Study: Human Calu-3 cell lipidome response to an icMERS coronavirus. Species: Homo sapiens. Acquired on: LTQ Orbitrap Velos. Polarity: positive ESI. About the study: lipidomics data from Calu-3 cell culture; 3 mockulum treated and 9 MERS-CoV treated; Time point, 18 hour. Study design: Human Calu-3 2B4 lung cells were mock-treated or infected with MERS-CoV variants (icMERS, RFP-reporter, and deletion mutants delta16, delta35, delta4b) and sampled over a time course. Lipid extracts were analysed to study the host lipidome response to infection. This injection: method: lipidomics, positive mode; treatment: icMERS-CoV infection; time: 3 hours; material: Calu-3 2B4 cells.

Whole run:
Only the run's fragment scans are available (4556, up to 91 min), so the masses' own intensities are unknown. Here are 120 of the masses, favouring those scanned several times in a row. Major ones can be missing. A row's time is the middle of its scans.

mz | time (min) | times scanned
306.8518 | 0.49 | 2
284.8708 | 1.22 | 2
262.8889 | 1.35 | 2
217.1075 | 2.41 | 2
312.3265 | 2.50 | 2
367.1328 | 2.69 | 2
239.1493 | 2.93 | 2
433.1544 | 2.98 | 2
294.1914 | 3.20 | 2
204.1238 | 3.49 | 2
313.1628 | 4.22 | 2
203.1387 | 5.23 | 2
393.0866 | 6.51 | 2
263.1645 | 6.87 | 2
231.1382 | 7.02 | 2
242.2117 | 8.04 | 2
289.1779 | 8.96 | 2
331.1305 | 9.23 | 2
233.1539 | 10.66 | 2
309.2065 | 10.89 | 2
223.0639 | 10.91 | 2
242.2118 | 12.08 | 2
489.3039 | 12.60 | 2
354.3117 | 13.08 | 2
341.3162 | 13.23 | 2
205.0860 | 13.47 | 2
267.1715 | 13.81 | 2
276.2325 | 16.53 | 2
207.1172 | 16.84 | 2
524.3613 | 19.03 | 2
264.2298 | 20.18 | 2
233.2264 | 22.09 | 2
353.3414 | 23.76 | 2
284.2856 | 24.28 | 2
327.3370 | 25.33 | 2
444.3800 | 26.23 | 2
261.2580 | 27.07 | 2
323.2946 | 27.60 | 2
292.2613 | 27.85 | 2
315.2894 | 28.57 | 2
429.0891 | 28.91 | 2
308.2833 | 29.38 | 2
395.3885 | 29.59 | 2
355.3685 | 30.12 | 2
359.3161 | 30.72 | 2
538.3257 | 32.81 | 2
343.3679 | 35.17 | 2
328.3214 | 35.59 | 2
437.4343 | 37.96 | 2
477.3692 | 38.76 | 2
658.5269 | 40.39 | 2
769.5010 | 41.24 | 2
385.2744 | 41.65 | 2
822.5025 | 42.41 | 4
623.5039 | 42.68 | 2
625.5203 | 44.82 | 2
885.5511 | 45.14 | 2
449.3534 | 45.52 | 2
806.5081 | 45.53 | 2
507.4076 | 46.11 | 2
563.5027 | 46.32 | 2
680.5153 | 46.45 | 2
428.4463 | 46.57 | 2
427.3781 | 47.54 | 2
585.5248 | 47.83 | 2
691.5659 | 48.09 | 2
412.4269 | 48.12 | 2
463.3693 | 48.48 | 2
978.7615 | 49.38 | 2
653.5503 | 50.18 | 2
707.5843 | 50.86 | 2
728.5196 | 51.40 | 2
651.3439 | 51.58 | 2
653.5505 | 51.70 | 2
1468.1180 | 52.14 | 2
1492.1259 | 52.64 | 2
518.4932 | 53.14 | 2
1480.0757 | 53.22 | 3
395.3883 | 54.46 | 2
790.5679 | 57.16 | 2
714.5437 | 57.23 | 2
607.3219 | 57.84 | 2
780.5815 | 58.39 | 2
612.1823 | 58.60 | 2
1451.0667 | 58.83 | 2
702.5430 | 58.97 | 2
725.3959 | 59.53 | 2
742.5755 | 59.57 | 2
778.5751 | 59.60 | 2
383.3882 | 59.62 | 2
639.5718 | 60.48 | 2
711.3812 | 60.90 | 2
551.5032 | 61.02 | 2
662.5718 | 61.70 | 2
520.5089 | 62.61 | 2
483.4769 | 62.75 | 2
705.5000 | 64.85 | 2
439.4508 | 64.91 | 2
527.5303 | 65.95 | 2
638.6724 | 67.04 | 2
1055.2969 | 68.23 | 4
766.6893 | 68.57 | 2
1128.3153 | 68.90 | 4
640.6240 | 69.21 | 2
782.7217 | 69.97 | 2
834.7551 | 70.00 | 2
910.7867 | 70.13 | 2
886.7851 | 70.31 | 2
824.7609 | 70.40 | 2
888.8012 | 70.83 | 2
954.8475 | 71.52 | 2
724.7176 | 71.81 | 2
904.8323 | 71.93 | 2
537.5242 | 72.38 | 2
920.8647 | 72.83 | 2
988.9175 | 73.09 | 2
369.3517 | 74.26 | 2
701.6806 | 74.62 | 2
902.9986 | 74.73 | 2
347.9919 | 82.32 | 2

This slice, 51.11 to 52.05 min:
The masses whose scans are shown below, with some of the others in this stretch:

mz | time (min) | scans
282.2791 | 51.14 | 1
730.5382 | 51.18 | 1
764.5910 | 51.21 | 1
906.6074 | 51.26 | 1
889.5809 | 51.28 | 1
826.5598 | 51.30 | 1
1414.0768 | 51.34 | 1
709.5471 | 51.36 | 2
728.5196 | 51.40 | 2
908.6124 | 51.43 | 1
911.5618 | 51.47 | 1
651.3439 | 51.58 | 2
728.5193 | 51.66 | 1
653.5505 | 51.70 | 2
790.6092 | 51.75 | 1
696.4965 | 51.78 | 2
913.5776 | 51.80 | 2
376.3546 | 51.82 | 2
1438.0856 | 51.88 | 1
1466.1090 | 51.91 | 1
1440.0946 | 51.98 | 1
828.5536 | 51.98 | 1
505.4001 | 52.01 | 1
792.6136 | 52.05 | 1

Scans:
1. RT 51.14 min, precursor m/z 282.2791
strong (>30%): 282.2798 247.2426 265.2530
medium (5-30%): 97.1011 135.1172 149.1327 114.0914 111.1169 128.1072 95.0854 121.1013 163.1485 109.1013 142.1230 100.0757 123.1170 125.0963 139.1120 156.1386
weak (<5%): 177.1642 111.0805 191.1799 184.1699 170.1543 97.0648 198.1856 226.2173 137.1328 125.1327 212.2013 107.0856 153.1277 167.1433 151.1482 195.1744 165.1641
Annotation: A weak lead: FA 18:1 amide, C18H35NO, [M+H]+.
Assigned peaks: 282.2798 C18H36NO+ precursor; 265.2530 C18H33O+; 247.2426 C18H31+; 226.2173 C14H28NO+; 212.2013 C13H26NO+; 198.1856 C12H24NO+; 195.1744 C13H23O+; 184.1699 C11H22NO+; 170.1543 C10H20NO+; 167.1433 C11H19O+; 165.1641 C12H21+; 156.1386 C9H18NO+; 153.1277 C10H17O+; 151.1482 C11H19+; 149.1327 C11H17+; 142.1230 C8H16NO+; 139.1120 C9H15O+; 137.1328 C10H17+; 135.1172 C10H15+; 128.1072 C7H14NO+; 125.1327 C9H17+; 125.0963 C8H13O+; 123.1170 C9H15+; 121.1013 C9H13+; 114.0914 C6H12NO+; 111.1169 C8H15+; 111.0805 C7H11O+; 109.1013 C8H13+; 107.0856 C8H11+; 100.0757 C5H10NO+; 97.1011 C7H13+; 97.0648 C6H9O+; 95.0854 C7H11+

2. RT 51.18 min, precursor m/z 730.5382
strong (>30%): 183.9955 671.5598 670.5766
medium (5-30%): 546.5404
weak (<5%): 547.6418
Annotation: Ion C40H77NO8P+, likely [M+H]+ of C40H76NO8P; structure open. Likely class: Glycerophospholipids. A better scan would help confirm this.

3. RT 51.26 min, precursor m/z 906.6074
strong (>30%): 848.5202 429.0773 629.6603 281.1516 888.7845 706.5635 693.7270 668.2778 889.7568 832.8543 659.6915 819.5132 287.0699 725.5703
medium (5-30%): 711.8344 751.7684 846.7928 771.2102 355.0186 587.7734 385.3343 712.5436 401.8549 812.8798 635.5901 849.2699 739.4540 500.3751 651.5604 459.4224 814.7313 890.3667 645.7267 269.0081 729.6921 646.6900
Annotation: Ion formula probably C47H89NO13P+. A better scan would help confirm this.

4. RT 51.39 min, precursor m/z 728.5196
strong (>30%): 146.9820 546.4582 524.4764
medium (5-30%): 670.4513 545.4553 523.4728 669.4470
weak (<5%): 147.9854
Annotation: Ion C38H76NNaO8P+, likely [M+Na]+ of C38H76NO8P; structure open.
Assigned peaks: 669.4470 C35H67NaO8P+; 523.4728 C33H63O4+; 146.9820 C2H5NaO4P+

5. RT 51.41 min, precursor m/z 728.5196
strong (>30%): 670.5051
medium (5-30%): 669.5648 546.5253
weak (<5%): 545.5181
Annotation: Composition C38H76NNaO8P+; not identified further. A better scan would help confirm this. Much of the strong signal is not assigned to this ion.

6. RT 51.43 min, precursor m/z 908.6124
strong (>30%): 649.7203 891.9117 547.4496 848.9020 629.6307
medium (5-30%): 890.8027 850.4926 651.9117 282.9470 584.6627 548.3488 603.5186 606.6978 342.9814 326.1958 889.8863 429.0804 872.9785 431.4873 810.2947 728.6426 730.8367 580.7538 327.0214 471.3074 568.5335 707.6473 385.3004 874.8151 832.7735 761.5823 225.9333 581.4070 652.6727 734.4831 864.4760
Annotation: Ion formula probably C47H89NO13P+. What was isolated is the M+2 isotope of that ion.

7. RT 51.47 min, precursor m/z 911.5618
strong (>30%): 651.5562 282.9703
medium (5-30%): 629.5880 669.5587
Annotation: Likely the lipid PI 38:3 (C47H85O13P, [M+Na]+). A better scan would help confirm this.

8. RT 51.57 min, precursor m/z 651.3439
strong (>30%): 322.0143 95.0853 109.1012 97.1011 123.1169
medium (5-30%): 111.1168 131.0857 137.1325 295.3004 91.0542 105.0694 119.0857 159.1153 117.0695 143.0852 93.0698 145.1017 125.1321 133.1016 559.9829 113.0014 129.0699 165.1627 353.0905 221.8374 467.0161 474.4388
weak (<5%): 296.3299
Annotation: Low-mass fragments fit 145.1017 C11H13+, 143.0852 C11H11+, 137.1325 C10H17+, 133.1016 C10H13+, 131.0857 C10H11+, 129.0699 C10H9+, 125.1321 C9H17+, 123.1169 C9H15+, 119.0857 C9H11+, 117.0695 C9H9+, 111.1168 C8H15+, 109.1012 C8H13+, 105.0694 C8H9+, 97.1011 C7H13+, 95.0853 C7H11+, 93.0698 C7H9+, 91.0542 C7H7+. Candidate ion formulas, none certain: C40H47N2O6+, score 0.09.

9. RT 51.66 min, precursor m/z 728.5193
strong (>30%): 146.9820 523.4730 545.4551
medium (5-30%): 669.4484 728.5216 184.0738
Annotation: Ion C38H76NNaO8P+, likely [M+Na]+ of C38H76NO8P; structure open.
Assigned peaks: 728.5216 C38H76NNaO8P+ precursor; 669.4484 C35H67NaO8P+; 523.4730 C33H63O4+; 146.9820 C2H5NaO4P+

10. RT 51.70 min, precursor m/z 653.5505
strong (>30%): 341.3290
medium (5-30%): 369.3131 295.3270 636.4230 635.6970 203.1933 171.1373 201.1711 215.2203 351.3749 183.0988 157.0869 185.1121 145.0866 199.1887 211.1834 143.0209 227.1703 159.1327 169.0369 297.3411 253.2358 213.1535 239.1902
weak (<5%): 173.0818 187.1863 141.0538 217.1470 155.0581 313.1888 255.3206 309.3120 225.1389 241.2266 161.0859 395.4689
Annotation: Composition C43H73O4+; not identified further. A better scan would help confirm this. Much of the strong signal is not assigned to this ion.

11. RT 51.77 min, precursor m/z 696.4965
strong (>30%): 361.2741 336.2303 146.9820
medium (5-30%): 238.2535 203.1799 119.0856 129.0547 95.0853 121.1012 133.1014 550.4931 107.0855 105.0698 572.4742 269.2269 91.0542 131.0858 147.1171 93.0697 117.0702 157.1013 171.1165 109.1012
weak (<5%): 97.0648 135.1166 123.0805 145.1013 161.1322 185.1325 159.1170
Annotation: Ion C39H71NO7P+, likely [M+H]+ of C39H70NO7P; structure open. Likely class: Glycerophospholipids.
Assigned peaks: 361.2741 C23H37O3+; 336.2303 C16H35NO4P+; 269.2269 C20H29+; 238.2535 C16H32N+; 203.1799 C15H23+; 185.1325 C14H17+; 171.1165 C13H15+; 161.1322 C12H17+; 159.1170 C12H15+; 157.1013 C12H13+; 147.1171 C11H15+; 145.1013 C11H13+; 135.1166 C10H15+; 133.1014 C10H13+; 131.0858 C10H11+; 129.0547 C6H9O3+; 123.0805 C8H11O+; 121.1012 C9H13+; 119.0856 C9H11+; 117.0702 C9H9+; 109.1012 C8H13+; 107.0855 C8H11+; 105.0698 C8H9+; 97.0648 C6H9O+; 95.0853 C7H11+; 93.0697 C7H9+; 91.0542 C7H7+

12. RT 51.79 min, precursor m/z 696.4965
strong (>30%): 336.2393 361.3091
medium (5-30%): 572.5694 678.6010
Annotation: Composition C39H71NO7P+; not identified further. A better scan would help confirm this.

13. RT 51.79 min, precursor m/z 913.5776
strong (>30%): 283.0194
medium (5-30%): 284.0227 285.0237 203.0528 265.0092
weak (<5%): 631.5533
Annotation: Ion C47H87NaO13P+, likely [M+Na]+ of C47H87O13P; structure open.
Assigned peaks: 631.5533 C37H75O7+; 283.0194 C6H13NaO9P+; 265.0092 C6H11NaO8P+; 203.0528 C6H12NaO6+

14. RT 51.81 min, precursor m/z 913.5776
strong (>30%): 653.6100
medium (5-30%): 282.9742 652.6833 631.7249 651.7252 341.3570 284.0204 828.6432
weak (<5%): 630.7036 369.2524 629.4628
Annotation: Ion C47H87NaO13P+, likely [M+Na]+ of C47H87O13P; structure open. A better scan would help confirm this.
Assigned peaks: 653.6100 C41H81O5+; 369.2524 C19H39NaO3P+

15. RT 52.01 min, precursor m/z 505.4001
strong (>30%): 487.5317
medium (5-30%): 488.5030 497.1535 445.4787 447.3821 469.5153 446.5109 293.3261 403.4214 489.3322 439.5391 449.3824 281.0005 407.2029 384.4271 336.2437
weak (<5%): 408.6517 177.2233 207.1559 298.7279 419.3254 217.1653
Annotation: Ion formula probably C30H53N2O4+. A better scan would help confirm this.

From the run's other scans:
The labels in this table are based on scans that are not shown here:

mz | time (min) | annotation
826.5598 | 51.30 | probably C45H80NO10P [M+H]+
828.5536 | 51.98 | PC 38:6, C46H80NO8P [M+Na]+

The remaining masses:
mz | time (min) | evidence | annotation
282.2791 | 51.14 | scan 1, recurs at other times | tentatively FA 18:1 amide, C18H35NO [M+H]+, usually a lab contaminant (perhaps background, or a peak's tail)
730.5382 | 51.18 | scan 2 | probably C40H76NO8P [M+H]+
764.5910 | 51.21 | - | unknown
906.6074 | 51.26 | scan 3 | tentatively C47H89NO13P+
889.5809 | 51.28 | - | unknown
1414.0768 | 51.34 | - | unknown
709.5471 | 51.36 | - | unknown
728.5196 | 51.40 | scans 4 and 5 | probably C38H76NO8P [M+Na]+
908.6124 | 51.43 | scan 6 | perhaps an isotope peak of C47H89NO13P+
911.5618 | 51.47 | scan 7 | likely PI 38:3, C47H85O13P [M+Na]+
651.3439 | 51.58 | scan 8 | unknown
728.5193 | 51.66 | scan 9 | probably C38H76NO8P [M+Na]+
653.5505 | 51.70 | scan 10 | probably C43H73O4+ (the spectrum may be mixed)
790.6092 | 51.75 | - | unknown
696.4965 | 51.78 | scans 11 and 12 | probably C39H70NO7P [M+H]+
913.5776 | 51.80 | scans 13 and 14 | probably C47H87O13P [M+Na]+
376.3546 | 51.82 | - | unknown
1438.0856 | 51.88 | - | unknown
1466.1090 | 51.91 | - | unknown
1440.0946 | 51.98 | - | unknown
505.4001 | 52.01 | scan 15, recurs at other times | tentatively C30H53N2O4+ (perhaps background, or a peak's tail)
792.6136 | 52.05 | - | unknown